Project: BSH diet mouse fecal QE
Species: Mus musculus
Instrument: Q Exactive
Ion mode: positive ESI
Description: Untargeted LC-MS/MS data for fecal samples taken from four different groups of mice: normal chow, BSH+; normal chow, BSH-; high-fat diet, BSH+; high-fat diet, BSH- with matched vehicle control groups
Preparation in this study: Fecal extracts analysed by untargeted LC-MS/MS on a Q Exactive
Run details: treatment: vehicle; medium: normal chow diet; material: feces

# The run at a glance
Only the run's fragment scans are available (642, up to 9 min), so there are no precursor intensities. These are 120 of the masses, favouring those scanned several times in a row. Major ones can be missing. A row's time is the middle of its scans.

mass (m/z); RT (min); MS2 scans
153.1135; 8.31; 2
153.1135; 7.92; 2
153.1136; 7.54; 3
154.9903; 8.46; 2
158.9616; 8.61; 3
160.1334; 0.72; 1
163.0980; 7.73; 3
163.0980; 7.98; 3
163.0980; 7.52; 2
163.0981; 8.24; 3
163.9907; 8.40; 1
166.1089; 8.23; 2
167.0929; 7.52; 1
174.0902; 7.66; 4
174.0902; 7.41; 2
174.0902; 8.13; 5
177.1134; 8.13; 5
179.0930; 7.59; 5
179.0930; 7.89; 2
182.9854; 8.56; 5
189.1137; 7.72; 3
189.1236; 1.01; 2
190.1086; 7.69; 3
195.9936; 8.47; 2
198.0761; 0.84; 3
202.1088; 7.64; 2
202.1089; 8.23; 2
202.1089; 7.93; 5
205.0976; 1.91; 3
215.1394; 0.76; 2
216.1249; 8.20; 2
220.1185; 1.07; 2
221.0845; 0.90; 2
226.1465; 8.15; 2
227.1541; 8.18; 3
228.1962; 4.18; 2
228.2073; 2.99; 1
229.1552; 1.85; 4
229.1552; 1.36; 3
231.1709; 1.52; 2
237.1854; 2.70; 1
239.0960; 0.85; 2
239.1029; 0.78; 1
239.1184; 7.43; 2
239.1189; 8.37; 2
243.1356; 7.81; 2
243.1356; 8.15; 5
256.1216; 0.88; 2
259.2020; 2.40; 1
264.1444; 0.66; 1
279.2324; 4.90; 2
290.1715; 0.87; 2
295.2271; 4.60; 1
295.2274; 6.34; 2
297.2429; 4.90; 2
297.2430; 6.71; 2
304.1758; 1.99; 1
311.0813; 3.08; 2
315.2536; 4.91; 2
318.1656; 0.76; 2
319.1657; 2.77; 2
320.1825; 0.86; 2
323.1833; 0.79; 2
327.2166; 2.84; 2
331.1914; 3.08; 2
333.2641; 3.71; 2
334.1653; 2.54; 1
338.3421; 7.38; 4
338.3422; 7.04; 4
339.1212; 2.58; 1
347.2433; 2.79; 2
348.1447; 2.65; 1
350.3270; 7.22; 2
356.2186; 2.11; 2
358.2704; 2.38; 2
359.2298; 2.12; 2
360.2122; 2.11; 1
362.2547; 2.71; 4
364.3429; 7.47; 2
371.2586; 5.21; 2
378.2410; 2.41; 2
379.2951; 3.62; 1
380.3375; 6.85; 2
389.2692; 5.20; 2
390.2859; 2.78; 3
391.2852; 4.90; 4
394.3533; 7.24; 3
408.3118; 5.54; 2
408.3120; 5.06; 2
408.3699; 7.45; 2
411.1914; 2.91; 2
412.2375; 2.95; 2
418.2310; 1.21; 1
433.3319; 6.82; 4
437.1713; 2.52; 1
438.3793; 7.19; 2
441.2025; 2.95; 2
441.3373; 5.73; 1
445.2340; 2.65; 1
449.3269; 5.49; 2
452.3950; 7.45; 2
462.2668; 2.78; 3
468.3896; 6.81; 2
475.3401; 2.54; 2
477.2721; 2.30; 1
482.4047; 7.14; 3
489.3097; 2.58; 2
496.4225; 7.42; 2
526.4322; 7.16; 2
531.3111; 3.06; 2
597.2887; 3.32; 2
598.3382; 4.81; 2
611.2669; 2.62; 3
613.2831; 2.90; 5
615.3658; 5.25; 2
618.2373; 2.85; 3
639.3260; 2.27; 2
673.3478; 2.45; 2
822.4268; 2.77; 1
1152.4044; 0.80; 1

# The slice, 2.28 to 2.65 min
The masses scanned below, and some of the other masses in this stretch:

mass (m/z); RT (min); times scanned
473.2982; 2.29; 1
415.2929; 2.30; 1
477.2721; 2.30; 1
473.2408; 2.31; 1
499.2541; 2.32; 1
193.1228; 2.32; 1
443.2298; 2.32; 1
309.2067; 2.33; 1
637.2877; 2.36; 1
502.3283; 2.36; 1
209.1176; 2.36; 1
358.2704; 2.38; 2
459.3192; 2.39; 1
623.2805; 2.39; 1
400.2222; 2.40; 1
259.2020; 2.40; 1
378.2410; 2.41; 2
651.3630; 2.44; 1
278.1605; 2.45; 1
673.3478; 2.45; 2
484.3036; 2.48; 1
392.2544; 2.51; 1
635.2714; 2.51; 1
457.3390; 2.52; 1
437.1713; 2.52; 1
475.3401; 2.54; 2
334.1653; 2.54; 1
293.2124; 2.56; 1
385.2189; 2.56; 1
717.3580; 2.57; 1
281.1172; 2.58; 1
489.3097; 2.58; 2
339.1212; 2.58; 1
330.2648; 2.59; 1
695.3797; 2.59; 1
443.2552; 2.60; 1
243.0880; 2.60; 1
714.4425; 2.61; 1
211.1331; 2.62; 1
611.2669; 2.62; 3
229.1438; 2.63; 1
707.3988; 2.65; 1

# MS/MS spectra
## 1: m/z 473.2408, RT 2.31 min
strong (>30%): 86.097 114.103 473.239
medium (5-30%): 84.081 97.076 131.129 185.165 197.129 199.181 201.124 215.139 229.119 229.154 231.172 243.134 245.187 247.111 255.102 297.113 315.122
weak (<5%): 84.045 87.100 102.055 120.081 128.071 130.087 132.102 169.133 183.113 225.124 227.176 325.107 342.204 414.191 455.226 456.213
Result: Ion formula probably C24H33N4O6+. The call may need more than this one scan.
Fragment ions:
- m/z 84.081 C5H10N+
- m/z 86.097 C5H12N+
- m/z 97.076 C5H9N2+
- m/z 102.055 C4H8NO2+
- m/z 114.103 C5H12N3+
- m/z 120.081 C8H10N+
- m/z 130.087 C6H12NO2+
- m/z 131.129 C5H15N4+
- m/z 169.133 C9H17N2O+
- m/z 183.113 C9H15N2O2+
- m/z 185.165 C10H21N2O+
- m/z 197.129 C10H17N2O2+
- m/z 199.181 C11H23N2O+
- m/z 201.124 C9H17N2O3+
- m/z 215.139 C10H19N2O3+
- m/z 225.124 C11H17N2O3+
- m/z 227.176 C12H23N2O2+
- m/z 229.119 C10H17N2O4+
- m/z 229.154 C11H21N2O3+
- m/z 231.172 C11H23N2O3+
- m/z 243.134 C11H19N2O4+
- m/z 245.187 C12H25N2O3+
- m/z 255.102 C16H15O3+
- m/z 297.113 C18H17O4+ (loss of C6H16N4O2)
- m/z 325.107 C19H17O5+ (loss of C5H16N4O)
- m/z 414.191 C23H28NO6+ (loss of CH5N3)
- m/z 456.213 C24H30N3O6+ (loss of NH3)
- m/z 473.239 precursor

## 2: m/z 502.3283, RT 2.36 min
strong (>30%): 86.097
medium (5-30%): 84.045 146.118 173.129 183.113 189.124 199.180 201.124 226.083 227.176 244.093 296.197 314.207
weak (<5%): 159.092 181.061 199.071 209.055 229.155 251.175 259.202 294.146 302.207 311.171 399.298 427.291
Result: Tentative formulas, best first: C28H44N3O5+, score 0.54. If right, neutral C28H43N3O5, [M+H]+. Under C28H44N3O5+: peaks explained: 314.207 C15H28N3O4+, 296.197 C15H26N3O3+, 244.093 C9H14N3O5+, 227.176 C12H23N2O2+, 226.083 C9H12N3O4+, 201.124 C9H17N2O3+, 199.180 C11H23N2O+, 189.124 C8H17N2O3+, 183.113 C9H15N2O2+, 173.129 C8H17N2O2+, 146.118 C7H16NO2+, 86.097 C5H12N+, 84.045 C4H6NO+. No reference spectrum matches.

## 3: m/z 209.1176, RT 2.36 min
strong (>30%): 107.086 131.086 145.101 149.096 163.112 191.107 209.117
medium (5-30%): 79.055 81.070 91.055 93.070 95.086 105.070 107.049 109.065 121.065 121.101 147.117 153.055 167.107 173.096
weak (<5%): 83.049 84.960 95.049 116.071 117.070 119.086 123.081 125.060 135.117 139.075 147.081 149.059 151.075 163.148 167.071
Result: [M+H-H2O]+ of C12H18O4; a weak lead is 12-hydroxyjasmonic acid, O=C(O)CC1CCC(=O)C1CC=CCCO or something close to it.
Candidates for C12H18O4 [M+H-H2O]+, with the chance of each:
- 12-hydroxyjasmonic acid, O=C(O)CC1CCC(=O)C1CC=CCCO, p=23%
- 4'-hydroxyjasmonic acid, CC(O)C=CCC1C(=O)CCC1CC(=O)O, p=6%
- other, p=71%
Fragment ions:
- m/z 79.055 C6H7+ (loss of C6H10O3)
- m/z 81.070 C6H9+ (loss of C6H8O3)
- m/z 91.055 C7H7+ (loss of C5H10O3)
- m/z 93.070 C7H9+ (loss of C5H8O3)
- m/z 95.086 C7H11+ (loss of C5H6O3)
- m/z 105.070 C8H9+ (loss of C4H8O3)
- m/z 107.049 C7H7O+ (loss of C5H10O2)
- m/z 107.086 C8H11+ (loss of C4H6O3)
- m/z 109.065 C7H9O+ (loss of C5H8O2)
- m/z 119.086 C9H11+ (loss of C3H6O3)
- m/z 121.065 C8H9O+ (loss of C4H8O2)
- m/z 121.101 C9H13+ (loss of C3H4O3)
- m/z 131.086 C10H11+ (loss of C2H6O3)
- m/z 135.117 C10H15+ (loss of C2H2O3)
- m/z 145.101 C11H13+ (loss of CH2O2 + H2O)
- m/z 147.081 C10H11O+ (loss of C2H6O2)
- m/z 147.117 C11H15+ (loss of CH2O3)
- m/z 149.096 C10H13O+ (loss of C2H4O2)
- m/z 153.055 C8H9O3+ (loss of C4H8)
- m/z 163.112 C11H15O+ (loss of CH2O2)
- m/z 167.107 C10H15O2+ (loss of C2H2O)
- m/z 173.096 C12H13O+ (loss of 2 H2O)
- m/z 191.107 C12H15O2+ (loss of H2O)
- m/z 209.117 precursor

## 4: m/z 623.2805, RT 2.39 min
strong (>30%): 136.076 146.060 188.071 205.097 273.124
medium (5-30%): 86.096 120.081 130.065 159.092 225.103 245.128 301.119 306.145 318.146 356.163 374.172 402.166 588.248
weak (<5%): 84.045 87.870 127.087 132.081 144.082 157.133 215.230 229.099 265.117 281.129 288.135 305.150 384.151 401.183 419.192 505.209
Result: Ion formula probably C31H39N6O8+.
Fragment ions:
- m/z 86.096 C5H12N+
- m/z 120.081 C8H10N+
- m/z 130.065 C9H8N+
- m/z 136.076 C8H10NO+
- m/z 146.060 C9H8NO+
- m/z 157.133 C8H17N2O+
- m/z 159.092 C10H11N2+
- m/z 188.071 C11H10NO2+
- m/z 205.097 C11H13N2O2+
- m/z 225.103 C14H13N2O+
- m/z 245.128 C14H17N2O2+
- m/z 273.124 C15H17N2O3+
- m/z 281.129 C17H17N2O2+
- m/z 301.119 C16H17N2O4+
- m/z 306.145 C15H20N3O4+
- m/z 318.146 C16H20N3O4+
- m/z 374.172 C19H24N3O5+
- m/z 402.166 C20H24N3O6+
- m/z 419.192 C20H27N4O6+
- m/z 588.248 C31H34N5O7+ (loss of H2O + NH3)

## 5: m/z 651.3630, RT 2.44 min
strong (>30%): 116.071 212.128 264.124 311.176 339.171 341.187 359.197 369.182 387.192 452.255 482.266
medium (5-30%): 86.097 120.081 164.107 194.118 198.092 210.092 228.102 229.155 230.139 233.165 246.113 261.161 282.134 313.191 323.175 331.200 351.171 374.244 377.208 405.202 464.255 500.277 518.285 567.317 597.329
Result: Ion formula probably C32H51N4O10+.
Fragment ions:
- m/z 86.097 C5H12N+
- m/z 116.071 C5H10NO2+
- m/z 120.081 C8H10N+
- m/z 164.107 C10H14NO+
- m/z 194.118 C11H16NO2+
- m/z 198.092 C13H12NO+
- m/z 210.092 C14H12NO+
- m/z 212.128 C11H18NO3+
- m/z 228.102 C14H14NO2+
- m/z 229.155 C11H21N2O3+
- m/z 230.139 C11H20NO4+
- m/z 233.165 C14H21N2O+
- m/z 246.113 C14H16NO3+
- m/z 261.161 C15H21N2O2+
- m/z 264.124 C14H18NO4+
- m/z 282.134 C14H20NO5+
- m/z 311.176 C19H23N2O2+
- m/z 313.191 C19H25N2O2+
- m/z 339.171 C20H23N2O3+
- m/z 341.187 C20H25N2O3+
- m/z 351.171 C21H23N2O3+
- m/z 359.197 C20H27N2O4+
- m/z 369.182 C21H25N2O4+
- m/z 374.244 C21H32N3O3+
- m/z 377.208 C20H29N2O5+
- m/z 387.192 C21H27N2O5+
- m/z 405.202 C21H29N2O6+
- m/z 452.255 C28H36O5+•
- m/z 482.266 C29H38O6+•
- m/z 500.277 C27H38N3O6+ (loss of C5H13NO4)
- m/z 518.285 C27H40N3O7+ (loss of C5H11NO3)
- m/z 597.329 C32H45N4O7+ (loss of 3 H2O)

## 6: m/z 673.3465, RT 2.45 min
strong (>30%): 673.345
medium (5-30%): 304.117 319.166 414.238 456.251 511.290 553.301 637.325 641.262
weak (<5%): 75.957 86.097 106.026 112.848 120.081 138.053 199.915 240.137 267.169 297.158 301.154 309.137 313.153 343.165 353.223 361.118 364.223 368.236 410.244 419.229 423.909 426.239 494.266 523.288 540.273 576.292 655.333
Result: Neutral losses: 2 H2O to 637.325. Low-mass fragments fit 120.081 C8H10N+, 86.097 C5H12N+. Often a marker: 86.097 (leucine or isoleucine immonium); isomers are possible. No formula scored well. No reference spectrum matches.

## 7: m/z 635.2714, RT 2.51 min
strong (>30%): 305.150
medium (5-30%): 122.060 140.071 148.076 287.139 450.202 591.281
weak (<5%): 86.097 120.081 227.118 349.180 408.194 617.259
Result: Neutral losses: CO2 to 591.281. Low-mass fragments fit 140.071 C7H10NO2+, 122.060 C7H8NO+. Tentative formulas, best first: C33H39N4O9+, score 0.19. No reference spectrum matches.

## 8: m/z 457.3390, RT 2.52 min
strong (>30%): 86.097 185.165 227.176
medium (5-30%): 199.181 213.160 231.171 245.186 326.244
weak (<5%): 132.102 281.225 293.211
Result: Ion C23H45N4O5+, likely [M+H]+ of C23H44N4O5; structure open.
Fragment ions:
- m/z 86.097 C5H12N+
- m/z 132.102 C6H14NO2+
- m/z 185.165 C10H21N2O+
- m/z 199.181 C11H23N2O+
- m/z 213.160 C11H21N2O2+
- m/z 227.176 C12H23N2O2+
- m/z 231.171 C11H23N2O3+
- m/z 245.186 C12H25N2O3+
- m/z 326.244 C17H32N3O3+ (loss of C6H13NO2)

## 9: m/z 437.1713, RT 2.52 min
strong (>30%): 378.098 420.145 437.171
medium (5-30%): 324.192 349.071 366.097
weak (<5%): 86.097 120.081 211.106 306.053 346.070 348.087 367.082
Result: Precursor ion composition C24H25N2O6+; no structure assigned.
Fragment ions:
- m/z 349.071 C20H13O6+ (loss of C4H12N2)
- m/z 366.097 C20H16NO6+ (loss of C4H9N)
- m/z 378.098 C21H16NO6+ (loss of C3H9N)
- m/z 420.145 C24H22NO6+ (loss of NH3)
- m/z 437.171 precursor

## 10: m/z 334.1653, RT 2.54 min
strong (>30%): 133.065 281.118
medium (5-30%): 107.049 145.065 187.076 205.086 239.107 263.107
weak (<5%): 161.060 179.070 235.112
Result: Ion formula C18H24NO5+; adduct and structure open.
Fragment ions:
- m/z 107.049 C7H7O+
- m/z 133.065 C9H9O+
- m/z 145.065 C10H9O+ (loss of C8H15NO4)
- m/z 161.060 C10H9O2+ (loss of C8H15NO3)
- m/z 187.076 C12H11O2+ (loss of C6H13NO3)
- m/z 205.086 C12H13O3+ (loss of C6H11NO2)
- m/z 239.107 C16H15O2+
- m/z 263.107 C18H15O2+
- m/z 281.118 C18H17O3+ (loss of 2 H2O + NH3)

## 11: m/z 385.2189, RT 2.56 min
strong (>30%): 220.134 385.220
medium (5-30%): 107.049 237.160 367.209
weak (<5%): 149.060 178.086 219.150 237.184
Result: Neutral losses: H2O to 367.209. Tentative formulas, best first: C15H33N2O9+, score 0.53. If right, neutral C15H32N2O9, [M+H]+. Under C15H33N2O9+: fragment formulas: 367.209 C15H31N2O8+, 237.160 C13H21N2O2+, 220.134 C13H18NO2+, 219.150 C13H19N2O+, 149.060 C9H9O2+, 107.049 C7H7O+. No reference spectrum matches.

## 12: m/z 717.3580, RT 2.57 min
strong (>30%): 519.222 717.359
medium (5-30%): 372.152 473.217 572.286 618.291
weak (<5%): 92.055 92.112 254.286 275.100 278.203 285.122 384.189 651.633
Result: Ion C36H50N6NaO8+, likely [M+Na]+ of C36H50N6O8; structure open. Likely class: Polypeptides. This ion alone may not settle the call.
Fragment ions:
- m/z 275.100 C12H16N2NaO4+
- m/z 285.122 C14H18N2NaO3+
- m/z 717.359 precursor

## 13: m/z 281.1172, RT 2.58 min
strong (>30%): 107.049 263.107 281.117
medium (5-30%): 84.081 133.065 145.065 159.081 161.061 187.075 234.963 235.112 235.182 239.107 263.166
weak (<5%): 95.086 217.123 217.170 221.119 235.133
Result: Neutral losses: H2O to 263.107, C2H2O to 239.107. Low-mass fragments fit 107.049 C7H7O+, 84.081 C5H10N+. No formula scored well. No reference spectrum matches.

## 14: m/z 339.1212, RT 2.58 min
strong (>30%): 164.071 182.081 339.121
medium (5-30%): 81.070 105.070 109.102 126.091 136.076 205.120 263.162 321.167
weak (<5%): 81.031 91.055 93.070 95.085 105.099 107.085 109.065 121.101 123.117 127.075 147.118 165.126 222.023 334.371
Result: Ion formula C18H20NaO5+; adduct and structure open. This ion alone may not settle the call. Much of the strong signal is not assigned to this ion.

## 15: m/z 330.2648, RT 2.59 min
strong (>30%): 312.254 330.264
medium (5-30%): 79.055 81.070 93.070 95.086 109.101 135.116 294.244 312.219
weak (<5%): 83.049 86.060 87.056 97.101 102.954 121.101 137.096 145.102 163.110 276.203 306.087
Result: Ion formula C18H36NO4+; adduct and structure open.
Fragment ions:
- m/z 79.055 C6H7+
- m/z 81.070 C6H9+
- m/z 83.049 C5H7O+
- m/z 86.060 C4H8NO+
- m/z 93.070 C7H9+
- m/z 95.086 C7H11+
- m/z 97.101 C7H13+
- m/z 109.101 C8H13+
- m/z 121.101 C9H13+
- m/z 135.116 C10H15+
- m/z 137.096 C9H13O+
- m/z 145.102 C11H13+
- m/z 294.244 C18H32NO2+ (loss of 2 H2O)
- m/z 312.254 C18H34NO3+ (loss of H2O)
- m/z 330.264 precursor

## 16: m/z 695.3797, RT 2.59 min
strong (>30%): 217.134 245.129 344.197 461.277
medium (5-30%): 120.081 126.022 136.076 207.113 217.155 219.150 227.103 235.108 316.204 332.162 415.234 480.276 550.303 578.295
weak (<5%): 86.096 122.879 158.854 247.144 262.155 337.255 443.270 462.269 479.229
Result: Ion C36H51N6O8+, likely [M+H]+ of C36H50N6O8; structure open. Likely class: Polypeptides.
Candidates for C36H50N6O8 [M+H]+, with the chance of each:
- CC(NC(=O)C(N)Cc1ccc(O)cc1)C(=O)N1CCCC1C(=O)NC(Cc1ccccc1)C(=O)NC(C(=O)NC(C(=O)O)C(C)C)C(C)C (in silico), p=22%
- other, p=78%
Fragment ions:
- m/z 120.081 C8H10N+
- m/z 136.076 C8H10NO+
- m/z 207.113 C11H15N2O2+
- m/z 217.134 C13H17N2O+
- m/z 217.155 C10H21N2O3+
- m/z 219.150 C13H19N2O+
- m/z 227.103 C10H15N2O4+
- m/z 235.108 C12H15N2O3+
- m/z 245.129 C14H17N2O2+
- m/z 247.144 C14H19N2O2+
- m/z 332.162 C17H22N3O4+
- m/z 344.197 C19H26N3O3+
- m/z 461.277 C24H37N4O5+
- m/z 479.229 C26H31N4O5+
- m/z 480.276 C29H38NO5+
- m/z 550.303 C30H40N5O5+ (loss of C6H11NO3)

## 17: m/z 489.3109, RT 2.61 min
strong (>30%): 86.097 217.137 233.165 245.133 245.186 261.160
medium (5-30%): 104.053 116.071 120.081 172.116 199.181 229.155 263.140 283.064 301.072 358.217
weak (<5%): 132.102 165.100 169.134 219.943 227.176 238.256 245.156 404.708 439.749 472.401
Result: Low-mass fragments fit 120.081 C8H10N+, 116.071 C5H10NO2+, 86.097 C5H12N+. Often a marker: 120.081 (phenylalanine immonium), 86.097 (leucine or isoleucine immonium); isomers are possible. Tentative formulas, best first: C23H45N4O5S+, score 0.22. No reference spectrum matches.

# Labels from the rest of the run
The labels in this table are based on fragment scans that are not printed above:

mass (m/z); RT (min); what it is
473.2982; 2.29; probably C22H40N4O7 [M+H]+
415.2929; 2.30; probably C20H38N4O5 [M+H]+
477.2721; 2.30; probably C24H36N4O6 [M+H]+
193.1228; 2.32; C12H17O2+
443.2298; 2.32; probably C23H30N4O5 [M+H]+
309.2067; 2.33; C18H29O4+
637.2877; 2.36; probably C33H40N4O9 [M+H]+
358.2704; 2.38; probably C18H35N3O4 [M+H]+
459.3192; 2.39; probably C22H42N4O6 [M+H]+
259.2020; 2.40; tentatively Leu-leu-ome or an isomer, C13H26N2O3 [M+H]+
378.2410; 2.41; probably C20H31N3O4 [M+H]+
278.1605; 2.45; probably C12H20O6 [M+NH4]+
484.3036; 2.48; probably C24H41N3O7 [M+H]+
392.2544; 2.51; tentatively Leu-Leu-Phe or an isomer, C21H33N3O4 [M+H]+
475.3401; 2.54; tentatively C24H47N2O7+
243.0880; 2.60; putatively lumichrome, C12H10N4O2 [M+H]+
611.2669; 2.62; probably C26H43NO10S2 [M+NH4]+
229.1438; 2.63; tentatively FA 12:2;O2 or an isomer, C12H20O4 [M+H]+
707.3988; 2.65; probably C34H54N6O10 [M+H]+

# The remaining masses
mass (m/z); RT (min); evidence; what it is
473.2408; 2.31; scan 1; tentatively C24H33N4O6+
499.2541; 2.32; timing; probably [M+Na]+ of the molecule that gives 477.2721 (C24H36N4O6)
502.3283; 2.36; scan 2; no label
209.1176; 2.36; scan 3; tentatively 12-hydroxyjasmonic acid or an isomer, C12H18O4 [M+H-H2O]+
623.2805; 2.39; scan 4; tentatively C31H39N6O8+
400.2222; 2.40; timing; probably [M+Na]+ of the molecule that gives 378.2410 (C20H31N3O4)
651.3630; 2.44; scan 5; tentatively C32H51N4O10+
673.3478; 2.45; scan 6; no label
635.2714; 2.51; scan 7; no label
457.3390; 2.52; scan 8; probably C23H44N4O5 [M+H]+
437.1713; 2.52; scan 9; C24H25N2O6+
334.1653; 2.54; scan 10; C18H24NO5+
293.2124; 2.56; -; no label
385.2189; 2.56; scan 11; no label
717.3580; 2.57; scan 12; probably C36H50N6O8 [M+Na]+
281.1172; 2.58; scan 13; no label
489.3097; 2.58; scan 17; no label
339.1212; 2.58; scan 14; probably C18H20NaO5+ (the spectrum may be mixed)
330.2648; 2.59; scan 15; C18H36NO4+
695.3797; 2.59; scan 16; probably C36H50N6O8 [M+H]+
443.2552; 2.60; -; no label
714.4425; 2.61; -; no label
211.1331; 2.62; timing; probably [M+H-H2O]+ of the molecule that gives 229.1438 (tentatively FA 12:2;O2 or an isomer)

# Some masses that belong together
- At 2.30 min, 2 masses probably come from one molecule, C24H36N4O6: 477.2721 [M+H]+ and 499.2541 [M+Na]+.
- At 2.41 min, 2 masses probably come from one molecule, C20H31N3O4: 378.2410 [M+H]+ and 400.2222 [M+Na]+.
- At 2.63 min, 2 masses probably come from one molecule, tentatively FA 12:2;O2 or an isomer (C12H20O4): 229.1438 [M+H]+ and 211.1331 [M+H-H2O]+.